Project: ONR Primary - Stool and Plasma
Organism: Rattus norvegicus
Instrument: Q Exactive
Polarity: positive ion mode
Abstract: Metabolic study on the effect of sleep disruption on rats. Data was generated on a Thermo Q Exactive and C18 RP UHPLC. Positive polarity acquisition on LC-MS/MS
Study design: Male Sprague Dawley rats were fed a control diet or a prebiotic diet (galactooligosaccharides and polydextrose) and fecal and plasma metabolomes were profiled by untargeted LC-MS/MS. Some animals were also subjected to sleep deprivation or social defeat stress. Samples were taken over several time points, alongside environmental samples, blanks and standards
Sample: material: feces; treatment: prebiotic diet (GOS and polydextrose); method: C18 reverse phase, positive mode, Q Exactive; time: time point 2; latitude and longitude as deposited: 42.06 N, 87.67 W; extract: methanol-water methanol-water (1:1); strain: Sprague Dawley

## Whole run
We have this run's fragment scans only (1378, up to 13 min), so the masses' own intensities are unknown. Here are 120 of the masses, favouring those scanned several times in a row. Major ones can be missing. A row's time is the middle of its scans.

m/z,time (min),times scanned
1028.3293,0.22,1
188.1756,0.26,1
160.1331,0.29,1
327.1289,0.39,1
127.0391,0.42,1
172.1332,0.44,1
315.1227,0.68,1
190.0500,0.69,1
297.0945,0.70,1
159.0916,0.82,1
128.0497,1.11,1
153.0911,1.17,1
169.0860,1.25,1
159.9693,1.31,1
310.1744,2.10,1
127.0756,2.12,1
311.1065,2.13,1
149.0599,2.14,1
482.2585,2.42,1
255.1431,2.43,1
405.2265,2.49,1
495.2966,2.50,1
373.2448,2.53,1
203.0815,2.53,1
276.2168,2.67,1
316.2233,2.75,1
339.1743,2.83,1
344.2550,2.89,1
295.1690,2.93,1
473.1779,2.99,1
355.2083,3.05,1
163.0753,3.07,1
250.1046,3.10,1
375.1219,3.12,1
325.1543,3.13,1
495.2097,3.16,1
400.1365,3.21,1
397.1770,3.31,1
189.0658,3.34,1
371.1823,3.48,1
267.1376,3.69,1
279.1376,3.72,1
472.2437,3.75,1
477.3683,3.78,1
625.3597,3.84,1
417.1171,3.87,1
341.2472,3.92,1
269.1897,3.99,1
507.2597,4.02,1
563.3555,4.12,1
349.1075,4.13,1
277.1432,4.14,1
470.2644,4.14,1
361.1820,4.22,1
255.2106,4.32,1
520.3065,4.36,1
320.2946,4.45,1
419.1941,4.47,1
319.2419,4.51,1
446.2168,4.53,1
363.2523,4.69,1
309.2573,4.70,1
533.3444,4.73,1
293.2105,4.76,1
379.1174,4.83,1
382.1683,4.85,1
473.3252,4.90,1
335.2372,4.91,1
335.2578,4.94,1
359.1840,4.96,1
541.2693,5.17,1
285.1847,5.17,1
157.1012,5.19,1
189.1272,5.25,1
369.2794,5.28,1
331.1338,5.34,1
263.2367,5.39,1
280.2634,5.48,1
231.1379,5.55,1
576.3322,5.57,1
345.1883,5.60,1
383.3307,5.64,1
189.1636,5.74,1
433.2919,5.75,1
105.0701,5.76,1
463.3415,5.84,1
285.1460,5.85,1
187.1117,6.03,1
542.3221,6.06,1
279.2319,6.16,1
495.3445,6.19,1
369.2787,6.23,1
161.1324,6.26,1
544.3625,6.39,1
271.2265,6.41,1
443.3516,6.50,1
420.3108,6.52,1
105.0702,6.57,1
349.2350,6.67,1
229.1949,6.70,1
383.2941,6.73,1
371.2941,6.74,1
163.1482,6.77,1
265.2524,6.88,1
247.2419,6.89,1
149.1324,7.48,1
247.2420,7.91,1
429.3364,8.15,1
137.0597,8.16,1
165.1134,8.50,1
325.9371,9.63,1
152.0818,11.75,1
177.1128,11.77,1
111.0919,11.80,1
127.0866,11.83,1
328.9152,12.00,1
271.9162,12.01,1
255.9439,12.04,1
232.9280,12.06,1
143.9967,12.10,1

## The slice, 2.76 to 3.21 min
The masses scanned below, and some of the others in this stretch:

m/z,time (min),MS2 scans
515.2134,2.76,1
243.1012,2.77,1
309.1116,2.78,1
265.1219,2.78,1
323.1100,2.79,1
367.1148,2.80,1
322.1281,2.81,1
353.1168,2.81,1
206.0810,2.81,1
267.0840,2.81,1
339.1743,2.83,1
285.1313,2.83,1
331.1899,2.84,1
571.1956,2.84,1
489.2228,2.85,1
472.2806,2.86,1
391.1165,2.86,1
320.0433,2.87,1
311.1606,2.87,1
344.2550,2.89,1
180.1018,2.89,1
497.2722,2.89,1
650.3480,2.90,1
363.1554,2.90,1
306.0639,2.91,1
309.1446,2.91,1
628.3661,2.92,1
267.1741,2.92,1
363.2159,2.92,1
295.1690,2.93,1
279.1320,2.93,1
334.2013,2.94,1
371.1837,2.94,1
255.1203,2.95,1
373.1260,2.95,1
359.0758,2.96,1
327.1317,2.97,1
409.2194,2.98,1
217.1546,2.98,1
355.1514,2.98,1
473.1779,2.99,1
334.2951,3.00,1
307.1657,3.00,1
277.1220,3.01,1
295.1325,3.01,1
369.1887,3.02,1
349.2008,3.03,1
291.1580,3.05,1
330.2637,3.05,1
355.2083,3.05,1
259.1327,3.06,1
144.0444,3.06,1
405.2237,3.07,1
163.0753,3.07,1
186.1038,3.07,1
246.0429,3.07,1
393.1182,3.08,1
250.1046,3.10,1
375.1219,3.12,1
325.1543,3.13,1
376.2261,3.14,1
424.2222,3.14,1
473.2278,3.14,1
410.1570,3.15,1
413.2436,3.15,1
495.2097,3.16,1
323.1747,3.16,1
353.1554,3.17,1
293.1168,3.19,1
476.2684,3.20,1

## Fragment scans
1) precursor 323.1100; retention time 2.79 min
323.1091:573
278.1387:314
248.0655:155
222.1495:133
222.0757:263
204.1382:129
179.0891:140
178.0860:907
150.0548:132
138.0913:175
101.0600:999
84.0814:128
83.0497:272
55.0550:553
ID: By mass alone: 138.0913 C8H12NO+, 101.0600 C5H9O2+, 84.0814 C5H10N+, 83.0497 C5H7O+.

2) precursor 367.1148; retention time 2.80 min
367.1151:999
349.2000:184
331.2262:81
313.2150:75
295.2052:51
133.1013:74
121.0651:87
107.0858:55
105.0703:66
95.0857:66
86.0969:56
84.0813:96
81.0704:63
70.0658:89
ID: By mass alone: 133.1013 C10H13+, 121.0651 C8H9O+, 107.0858 C8H11+, 105.0703 C8H9+, 95.0857 C7H11+, 86.0969 C5H12N+, 84.0813 C5H10N+, 81.0704 C6H9+, 70.0658 C4H8N+. Commonly read as 86.0969 (leucine or isoleucine immonium), 84.0813 (lysine or pipecolate immonium), 70.0658 (proline immonium), though other structures fit.

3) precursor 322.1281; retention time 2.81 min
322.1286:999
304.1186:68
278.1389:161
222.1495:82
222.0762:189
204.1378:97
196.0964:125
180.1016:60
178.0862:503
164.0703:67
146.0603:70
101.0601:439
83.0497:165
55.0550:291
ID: The ion is C16H20NO6+. (p = 0.98).
Annotated peaks: m/z 55.0550 C4H7+; m/z 83.0497 C5H7O+; m/z 101.0601 C5H9O2+; m/z 146.0603 C9H8NO+; m/z 164.0703 C9H10NO2+; m/z 178.0862 C10H12NO2+; m/z 180.1016 C10H14NO2+; m/z 196.0964 C10H14NO3+; m/z 204.1378 C13H18NO+; m/z 222.0762 C11H12NO4+; m/z 222.1495 C13H20NO2+; m/z 278.1389 C15H20NO4+; m/z 304.1186 C16H18NO5+; m/z 322.1286 precursor

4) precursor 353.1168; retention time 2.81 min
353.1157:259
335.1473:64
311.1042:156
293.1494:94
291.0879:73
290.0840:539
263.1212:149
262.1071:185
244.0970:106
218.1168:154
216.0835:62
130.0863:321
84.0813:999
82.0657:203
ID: Ranked ion formulas (unconfirmed): C16H21N2O5S+ 0.45. By mass alone: 130.0863 C6H12NO2+, 84.0813 C5H10N+, 82.0657 C5H8N+. Commonly read as 84.0813 (lysine or pipecolate immonium), though other structures fit.

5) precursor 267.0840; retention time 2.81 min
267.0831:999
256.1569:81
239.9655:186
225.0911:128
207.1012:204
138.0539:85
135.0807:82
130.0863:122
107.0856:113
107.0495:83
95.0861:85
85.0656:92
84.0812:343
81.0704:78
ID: By mass alone: 135.0807 C9H11O+, 130.0863 C6H12NO2+, 107.0856 C8H11+, 107.0495 C7H7O+, 95.0861 C7H11+, 84.0812 C5H10N+, 81.0704 C6H9+. Commonly read as 84.0812 (lysine or pipecolate immonium), though other structures fit.

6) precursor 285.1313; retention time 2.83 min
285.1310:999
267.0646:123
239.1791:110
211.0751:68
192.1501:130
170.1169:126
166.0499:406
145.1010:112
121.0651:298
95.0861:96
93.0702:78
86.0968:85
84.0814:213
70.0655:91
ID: By mass alone: 145.1010 C11H13+, 121.0651 C8H9O+, 95.0861 C7H11+, 93.0702 C7H9+, 86.0968 C5H12N+, 84.0814 C5H10N+, 70.0655 C4H8N+. Commonly read as 86.0968 (leucine or isoleucine immonium), 84.0814 (lysine or pipecolate immonium), 70.0655 (proline immonium), though other structures fit.

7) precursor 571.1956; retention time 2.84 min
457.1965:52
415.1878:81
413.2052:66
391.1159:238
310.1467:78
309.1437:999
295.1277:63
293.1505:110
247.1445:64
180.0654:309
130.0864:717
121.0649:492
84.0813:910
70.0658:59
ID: By mass alone: 130.0864 C6H12NO2+, 121.0649 C8H9O+, 84.0813 C5H10N+, 70.0658 C4H8N+. Commonly read as 84.0813 (lysine or pipecolate immonium), though other structures fit.

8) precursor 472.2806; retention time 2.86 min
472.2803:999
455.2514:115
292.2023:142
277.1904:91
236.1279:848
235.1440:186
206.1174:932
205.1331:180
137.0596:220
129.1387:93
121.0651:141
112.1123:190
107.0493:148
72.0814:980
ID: Ion C26H38N3O5+, likely [M+H]+ of C26H37N3O5; structure open. (p = 0.93). Class: Phenols.
Annotated peaks: m/z 72.0814 C4H10N+; m/z 107.0493 C7H7O+; m/z 112.1123 C7H14N+; m/z 121.0651 C8H9O+; m/z 129.1387 C7H17N2+; m/z 137.0596 C8H9O2+; m/z 205.1331 C12H17N2O+; m/z 206.1174 C12H16NO2+; m/z 235.1440 C13H19N2O2+; m/z 236.1279 C13H18NO3+; m/z 277.1904 C16H25N2O2+; m/z 292.2023 C16H26N3O2+; m/z 472.2803 precursor
Chance of each structure for C26H37N3O5 [M+H]+: COc1cc(CCC(=O)NCCCN(CCCCN)C(=O)CCc2ccc(O)cc2)ccc1O (in silico) (12%); COc1cc(CCC(=O)N(CCCCN)CCCNC(=O)CCc2ccc(O)cc2)ccc1O (in silico) (5%); something else (83%)

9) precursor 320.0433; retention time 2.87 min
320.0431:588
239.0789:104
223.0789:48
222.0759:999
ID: Best formula C11H13NO8S as [M+H]+; not identified further.
Annotated peaks: m/z 222.0759 C11H12NO4+; m/z 239.0789 C11H13NO5+•; m/z 320.0431 precursor

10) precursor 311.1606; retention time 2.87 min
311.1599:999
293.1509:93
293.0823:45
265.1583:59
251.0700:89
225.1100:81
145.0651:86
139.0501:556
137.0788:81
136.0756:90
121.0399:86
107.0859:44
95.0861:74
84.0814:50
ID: Best formula C15H22N2O5 as [M+H]+; not identified further.
Annotated peaks: m/z 84.0814 C5H10N+; m/z 95.0861 C7H11+; m/z 107.0859 C8H11+; m/z 121.0399 C6H5N2O+; m/z 136.0756 C8H10NO+; m/z 139.0501 C6H7N2O2+; m/z 145.0651 C10H9O+; m/z 293.1509 C15H21N2O4+; m/z 311.1599 precursor

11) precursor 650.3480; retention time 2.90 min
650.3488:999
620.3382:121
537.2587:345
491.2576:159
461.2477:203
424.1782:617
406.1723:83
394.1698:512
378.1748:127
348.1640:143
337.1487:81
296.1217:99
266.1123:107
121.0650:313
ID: Ion C28H49N7NaO9+, likely [M+Na]+ of C28H49N7O9; structure open. (p = 0.89). Class: Polypeptides. Another ion of the same compound would help confirm this.
Annotated peaks: m/z 121.0650 C8H9O+; m/z 296.1217 C11H19N3NaO5+; m/z 406.1723 C18H24N5O6+; m/z 620.3382 C27H47N7NaO8+; m/z 650.3488 precursor

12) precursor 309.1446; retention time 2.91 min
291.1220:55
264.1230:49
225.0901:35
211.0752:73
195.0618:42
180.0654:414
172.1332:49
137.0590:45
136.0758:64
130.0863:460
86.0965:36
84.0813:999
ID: Ion formula probably C15H21N2O5+. A better scan would help confirm this. (p = 0.75).
Annotated peaks: m/z 84.0813 C5H10N+; m/z 130.0863 C6H12NO2+; m/z 136.0758 C8H10NO+; m/z 137.0590 C8H9O2+; m/z 172.1332 C9H18NO2+; m/z 180.0654 C9H10NO3+; m/z 211.0752 C14H11O2+; m/z 264.1230 C14H18NO4+

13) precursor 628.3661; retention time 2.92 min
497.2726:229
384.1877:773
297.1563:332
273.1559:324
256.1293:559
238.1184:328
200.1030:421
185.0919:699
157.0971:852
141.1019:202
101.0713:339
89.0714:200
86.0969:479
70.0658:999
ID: Elutes with scan 11, and together they fit one molecule, C28H49N7O9, as [M+Na]+ there and [M+H]+ here. The ion is then C28H50N7O9+.
Annotated peaks: m/z 70.0658 C4H8N+; m/z 86.0969 C5H12N+; m/z 89.0714 C3H9N2O+; m/z 101.0713 C4H9N2O+; m/z 141.1019 C7H13N2O+; m/z 157.0971 C7H13N2O2+; m/z 185.0919 C8H13N2O3+; m/z 200.1030 C8H14N3O3+; m/z 238.1184 C11H16N3O3+; m/z 256.1293 C11H18N3O4+; m/z 273.1559 C11H21N4O4+; m/z 297.1563 C13H21N4O4+; m/z 384.1877 C16H26N5O6+; m/z 497.2726 C22H37N6O7+

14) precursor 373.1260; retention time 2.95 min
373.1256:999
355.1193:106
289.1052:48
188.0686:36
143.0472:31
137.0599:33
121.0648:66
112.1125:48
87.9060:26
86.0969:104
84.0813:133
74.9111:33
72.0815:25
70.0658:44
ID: By mass alone: 121.0648 C8H9O+, 112.1125 C7H14N+, 86.0969 C5H12N+, 84.0813 C5H10N+, 70.0658 C4H8N+. Commonly read as 86.0969 (leucine or isoleucine immonium), 84.0813 (lysine or pipecolate immonium), 70.0658 (proline immonium), though other structures fit.

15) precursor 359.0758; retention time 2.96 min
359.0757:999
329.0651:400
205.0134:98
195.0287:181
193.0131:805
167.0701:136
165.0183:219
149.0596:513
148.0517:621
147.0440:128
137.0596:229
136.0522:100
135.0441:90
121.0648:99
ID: Ion C18H15O8+, likely [M+H]+ of C18H14O8; structure open. (p = 0.99). Class: Coumarinolignans.
Annotated peaks: m/z 121.0648 C8H9O+; m/z 135.0441 C8H7O2+; m/z 136.0522 C8H8O2+•; m/z 137.0596 C8H9O2+; m/z 147.0440 C9H7O2+; m/z 148.0517 C9H8O2+•; m/z 149.0596 C9H9O2+; m/z 165.0183 C8H5O4+; m/z 193.0131 C9H5O5+; m/z 195.0287 C9H7O5+; m/z 329.0651 C17H13O7+; m/z 359.0757 precursor
Chance of each structure for C18H14O8 [M+H]+: O=c1ccc2cc3c(c(O)c2o1)OC(CO)C(c1ccc(O)c(O)c1)O3 (in silico) (6%); O=c1ccc2cc(O)c3c(c2o1)OC(CO)C(c1ccc(O)c(O)c1)O3 (in silico) (6%); something else (88%)

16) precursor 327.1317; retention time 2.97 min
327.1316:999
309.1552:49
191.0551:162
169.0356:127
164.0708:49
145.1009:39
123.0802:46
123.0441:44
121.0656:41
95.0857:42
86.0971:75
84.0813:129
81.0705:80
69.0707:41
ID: The ion is C16H20N2NaO4+. Another ion of the same compound would help confirm this. (p = 0.91).
Annotated peaks: m/z 69.0707 C5H9+; m/z 81.0705 C6H9+; m/z 84.0813 C5H10N+; m/z 86.0971 C5H12N+; m/z 95.0857 C7H11+; m/z 121.0656 C8H9O+; m/z 123.0441 C7H7O2+; m/z 123.0802 C8H11O+; m/z 145.1009 C11H13+; m/z 164.0708 C9H10NO2+; m/z 191.0551 C8H10NNaO3+•; m/z 327.1316 precursor

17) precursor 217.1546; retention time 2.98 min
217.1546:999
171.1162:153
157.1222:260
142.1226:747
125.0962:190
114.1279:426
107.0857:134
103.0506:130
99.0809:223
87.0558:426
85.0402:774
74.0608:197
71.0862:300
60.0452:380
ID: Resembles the [M+NH4]+ spectrum of prima-1 (O=C1C2CCN(CC2)C1(CO)CO, m/z 203.1390); the precursor differs by +CH2. 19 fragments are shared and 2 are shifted. Likely C10H17NO3, observed as [M+NH4]+. Most simply one more CH2 (methylated form or homolog), position undetermined. The formula is firmer than the structure.
Annotated peaks: m/z 60.0452 C2H6NO+; m/z 71.0862 C5H11+; m/z 74.0608 C3H8NO+; m/z 85.0402 C3H5N2O+; m/z 87.0558 C3H7N2O+; m/z 99.0809 C6H11O+; m/z 103.0506 C3H7N2O2+; m/z 107.0857 C8H11+; m/z 114.1279 C7H16N+; m/z 125.0962 C8H13O+; m/z 142.1226 C8H16NO+; m/z 157.1222 C9H17O2+; m/z 217.1546 precursor

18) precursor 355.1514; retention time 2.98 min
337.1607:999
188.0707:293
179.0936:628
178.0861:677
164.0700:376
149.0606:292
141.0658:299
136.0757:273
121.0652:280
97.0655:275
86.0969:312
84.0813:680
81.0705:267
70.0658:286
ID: By mass alone: 141.0658 C6H9N2O2+, 136.0757 C8H10NO+, 121.0652 C8H9O+, 97.0655 C6H9O+, 86.0969 C5H12N+, 84.0813 C5H10N+, 81.0705 C6H9+, 70.0658 C4H8N+. Commonly read as 136.0757 (tyrosine immonium), 86.0969 (leucine or isoleucine immonium), 84.0813 (lysine or pipecolate immonium), though other structures fit.

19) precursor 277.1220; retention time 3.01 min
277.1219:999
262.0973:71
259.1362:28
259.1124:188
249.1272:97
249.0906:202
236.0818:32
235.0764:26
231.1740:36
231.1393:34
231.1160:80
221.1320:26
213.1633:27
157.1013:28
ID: The ion is C19H17O2+. (p = 1.00).
Annotated peaks: m/z 157.1013 C12H13+; m/z 221.1320 C17H17+; m/z 235.0764 C16H11O2+; m/z 249.0906 C17H13O2+; m/z 249.1272 C18H17O+; m/z 259.1124 C19H15O+; m/z 277.1219 precursor
Chance of each structure for C19H18O3 [M+H-H2O]+: CC12c3ccc4c(c3C(=O)c3occ(c31)CCC2O)CCC4 (6%); O=C1C=CCCc2ccc(O)c(c2)-c2cc(ccc2O)CC1 (4%); something else (90%)

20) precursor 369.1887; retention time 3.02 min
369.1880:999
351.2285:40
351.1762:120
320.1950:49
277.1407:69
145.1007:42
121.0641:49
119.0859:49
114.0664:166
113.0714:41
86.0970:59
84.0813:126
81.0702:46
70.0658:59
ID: By mass alone: 119.0859 C9H11+, 114.0664 C4H8N3O+, 113.0714 C5H9N2O+, 86.0970 C5H12N+, 84.0813 C5H10N+, 81.0702 C6H9+. Commonly read as 86.0970 (leucine or isoleucine immonium), 84.0813 (lysine or pipecolate immonium), though other structures fit.

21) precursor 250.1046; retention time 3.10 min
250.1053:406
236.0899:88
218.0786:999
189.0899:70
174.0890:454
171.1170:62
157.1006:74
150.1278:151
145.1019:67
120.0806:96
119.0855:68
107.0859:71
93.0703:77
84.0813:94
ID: Ion C11H17NNaO4+, likely [M+Na]+ of C11H17NO4; structure open. (p = 0.92).
Annotated peaks: m/z 84.0813 C5H10N+; m/z 93.0703 C7H9+; m/z 107.0859 C8H11+; m/z 119.0855 C9H11+; m/z 120.0806 C8H10N+; m/z 174.0890 C9H13NNaO+; m/z 189.0899 C10H14NaO2+; m/z 218.0786 C10H13NNaO3+; m/z 236.0899 C10H15NNaO4+; m/z 250.1053 precursor

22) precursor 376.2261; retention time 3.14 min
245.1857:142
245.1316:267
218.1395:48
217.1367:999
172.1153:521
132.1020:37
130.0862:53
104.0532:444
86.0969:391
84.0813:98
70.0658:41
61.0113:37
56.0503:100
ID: Ion C17H34N3O4S+, likely [M+H]+ of C17H33N3O4S; structure open. (p = 0.90). Class: Carboxylic acids and derivatives. A better scan would help confirm this.
Annotated peaks: m/z 56.0503 C3H6N+; m/z 70.0658 C4H8N+; m/z 84.0813 C5H10N+; m/z 86.0969 C5H12N+; m/z 104.0532 C4H10NS+; m/z 130.0862 C6H12NO2+; m/z 172.1153 C9H18NS+; m/z 217.1367 C10H21N2OS+; m/z 245.1316 C11H21N2O2S+; m/z 245.1857 C12H25N2O3+

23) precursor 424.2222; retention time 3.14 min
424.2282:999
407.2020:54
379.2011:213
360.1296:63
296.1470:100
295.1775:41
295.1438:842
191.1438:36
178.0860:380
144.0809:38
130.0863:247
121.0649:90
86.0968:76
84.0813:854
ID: Ranked ion formulas (unconfirmed): C24H30N3O4+ 0.12. Neutral losses: CH3NO to 379.2011. By mass alone: 130.0863 C6H12NO2+, 121.0649 C8H9O+, 86.0968 C5H12N+, 84.0813 C5H10N+. Commonly read as 84.0813 (lysine or pipecolate immonium), though other structures fit.

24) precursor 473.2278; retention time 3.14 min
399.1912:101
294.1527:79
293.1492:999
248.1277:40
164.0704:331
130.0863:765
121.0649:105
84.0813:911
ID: Ranked ion formulas (unconfirmed): C25H33N2O7+ 0.77. If C25H33N2O7+: fragment formulas: 399.1912 C22H27N2O5+, 293.1492 C15H21N2O4+, 248.1277 C14H18NO3+, 164.0704 C9H10NO2+, 130.0863 C6H12NO2+, 121.0649 C8H9O+, 84.0813 C5H10N+.

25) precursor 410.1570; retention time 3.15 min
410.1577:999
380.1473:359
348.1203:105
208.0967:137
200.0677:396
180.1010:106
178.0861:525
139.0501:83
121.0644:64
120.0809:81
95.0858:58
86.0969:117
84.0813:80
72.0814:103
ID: Ion formula probably C21H25NNaO6+. Another ion of the same compound would help confirm this. (p = 0.73).
Annotated peaks: m/z 72.0814 C4H10N+; m/z 84.0813 C5H10N+; m/z 86.0969 C5H12N+; m/z 95.0858 C7H11+; m/z 120.0809 C8H10N+; m/z 121.0644 C8H9O+; m/z 178.0861 C10H12NO2+; m/z 200.0677 C10H11NNaO2+; m/z 208.0967 C11H14NO3+; m/z 348.1203 C19H19NNaO4+; m/z 380.1473 C20H23NNaO5+; m/z 410.1577 precursor

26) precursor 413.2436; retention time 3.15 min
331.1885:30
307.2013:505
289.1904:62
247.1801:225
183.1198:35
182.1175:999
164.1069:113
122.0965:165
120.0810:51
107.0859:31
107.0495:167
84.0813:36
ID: Ion formula probably C24H33N2O4+. (p = 0.79).
Annotated peaks: m/z 107.0495 C7H7O+; m/z 120.0810 C8H10N+; m/z 122.0965 C8H12N+; m/z 164.1069 C10H14NO+; m/z 182.1175 C10H16NO2+; m/z 247.1801 C15H23N2O+; m/z 289.1904 C17H25N2O2+; m/z 307.2013 C17H27N2O3+

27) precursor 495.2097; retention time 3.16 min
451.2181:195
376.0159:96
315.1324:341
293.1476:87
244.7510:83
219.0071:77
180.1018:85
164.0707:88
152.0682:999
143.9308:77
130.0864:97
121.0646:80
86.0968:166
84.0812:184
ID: By mass alone: 130.0864 C6H12NO2+, 121.0646 C8H9O+, 86.0968 C5H12N+, 84.0812 C5H10N+. Commonly read as 86.0968 (leucine or isoleucine immonium), 84.0812 (lysine or pipecolate immonium), though other structures fit.

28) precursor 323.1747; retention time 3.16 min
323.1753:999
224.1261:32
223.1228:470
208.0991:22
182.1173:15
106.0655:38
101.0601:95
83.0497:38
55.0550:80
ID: Ion formula probably C20H23N2O2+. (p = 0.77).
Annotated peaks: m/z 55.0550 C4H7+; m/z 83.0497 C5H7O+; m/z 101.0601 C5H9O2+; m/z 106.0655 C7H8N+; m/z 223.1228 C15H15N2+; m/z 323.1753 precursor

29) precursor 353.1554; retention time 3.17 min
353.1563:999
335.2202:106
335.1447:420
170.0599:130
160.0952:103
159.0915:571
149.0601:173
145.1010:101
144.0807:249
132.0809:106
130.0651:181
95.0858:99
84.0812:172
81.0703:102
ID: Formula only (level 4): C13H24N2O9, [M+H]+.
Annotated peaks: m/z 81.0703 C6H9+; m/z 84.0812 C5H10N+; m/z 95.0858 C7H11+; m/z 130.0651 C9H8N+; m/z 132.0809 C9H10N+; m/z 144.0807 C10H10N+; m/z 145.1010 C11H13+; m/z 149.0601 C9H9O2+; m/z 159.0915 C10H11N2+; m/z 170.0599 C11H8NO+; m/z 335.1447 C13H23N2O8+; m/z 353.1563 precursor

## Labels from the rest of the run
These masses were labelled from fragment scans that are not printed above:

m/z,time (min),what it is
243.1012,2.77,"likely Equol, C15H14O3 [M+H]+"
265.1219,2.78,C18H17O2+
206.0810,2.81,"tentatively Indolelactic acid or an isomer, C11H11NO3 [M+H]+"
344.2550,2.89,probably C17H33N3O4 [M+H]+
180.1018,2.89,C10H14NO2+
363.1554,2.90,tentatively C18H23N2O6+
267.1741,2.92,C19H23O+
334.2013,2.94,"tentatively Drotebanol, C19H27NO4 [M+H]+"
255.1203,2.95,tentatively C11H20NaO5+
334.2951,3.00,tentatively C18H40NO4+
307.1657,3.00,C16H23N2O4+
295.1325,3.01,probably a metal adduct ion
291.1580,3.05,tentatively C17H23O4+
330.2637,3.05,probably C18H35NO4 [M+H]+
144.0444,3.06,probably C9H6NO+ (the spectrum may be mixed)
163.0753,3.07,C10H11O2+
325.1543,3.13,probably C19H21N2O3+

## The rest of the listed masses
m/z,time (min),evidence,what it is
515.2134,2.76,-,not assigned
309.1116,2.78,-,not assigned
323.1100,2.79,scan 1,not assigned
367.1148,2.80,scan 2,not assigned
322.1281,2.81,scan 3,C16H20NO6+
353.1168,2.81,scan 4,not assigned
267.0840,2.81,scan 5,not assigned
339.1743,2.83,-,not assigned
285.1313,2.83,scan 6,not assigned
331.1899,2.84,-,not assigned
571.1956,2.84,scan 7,not assigned
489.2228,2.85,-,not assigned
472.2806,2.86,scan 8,probably C26H37N3O5 [M+H]+
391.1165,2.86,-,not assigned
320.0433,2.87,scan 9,probably C11H13NO8S [M+H]+
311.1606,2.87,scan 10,probably C15H22N2O5 [M+H]+
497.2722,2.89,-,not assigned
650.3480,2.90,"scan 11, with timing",probably [M+Na]+ of the molecule that gives 628.3661 (C28H49N7O9)
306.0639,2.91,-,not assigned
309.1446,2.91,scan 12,tentatively C15H21N2O5+
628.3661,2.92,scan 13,probably C28H49N7O9 [M+H]+
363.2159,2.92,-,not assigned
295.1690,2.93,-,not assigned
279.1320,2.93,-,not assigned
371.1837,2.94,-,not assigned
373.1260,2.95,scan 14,not assigned
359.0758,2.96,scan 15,probably C18H14O8 [M+H]+
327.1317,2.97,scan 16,probably C16H20N2NaO4+
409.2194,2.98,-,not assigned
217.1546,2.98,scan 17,probably C10H17NO3 [M+NH4]+
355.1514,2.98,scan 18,not assigned
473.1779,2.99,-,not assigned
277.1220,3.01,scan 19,C19H17O2+
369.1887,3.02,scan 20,not assigned
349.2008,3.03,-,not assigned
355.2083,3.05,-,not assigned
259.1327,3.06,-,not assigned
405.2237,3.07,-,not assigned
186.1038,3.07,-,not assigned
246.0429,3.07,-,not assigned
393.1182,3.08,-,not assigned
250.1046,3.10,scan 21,probably C11H17NO4 [M+Na]+
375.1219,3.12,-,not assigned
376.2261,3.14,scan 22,probably C17H33N3O4S [M+H]+
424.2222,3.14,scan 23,not assigned
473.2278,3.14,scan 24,not assigned
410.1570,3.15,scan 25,tentatively C21H25NNaO6+
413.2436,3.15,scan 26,tentatively C24H33N2O4+
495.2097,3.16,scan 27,not assigned
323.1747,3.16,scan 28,tentatively C20H23N2O2+
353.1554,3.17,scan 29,probably C13H24N2O9 [M+H]+
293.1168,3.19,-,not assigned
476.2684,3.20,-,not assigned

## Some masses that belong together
- At 2.92 min, 2 masses probably come from one molecule, C28H49N7O9: 628.3661 [M+H]+ and 650.3480 [M+Na]+.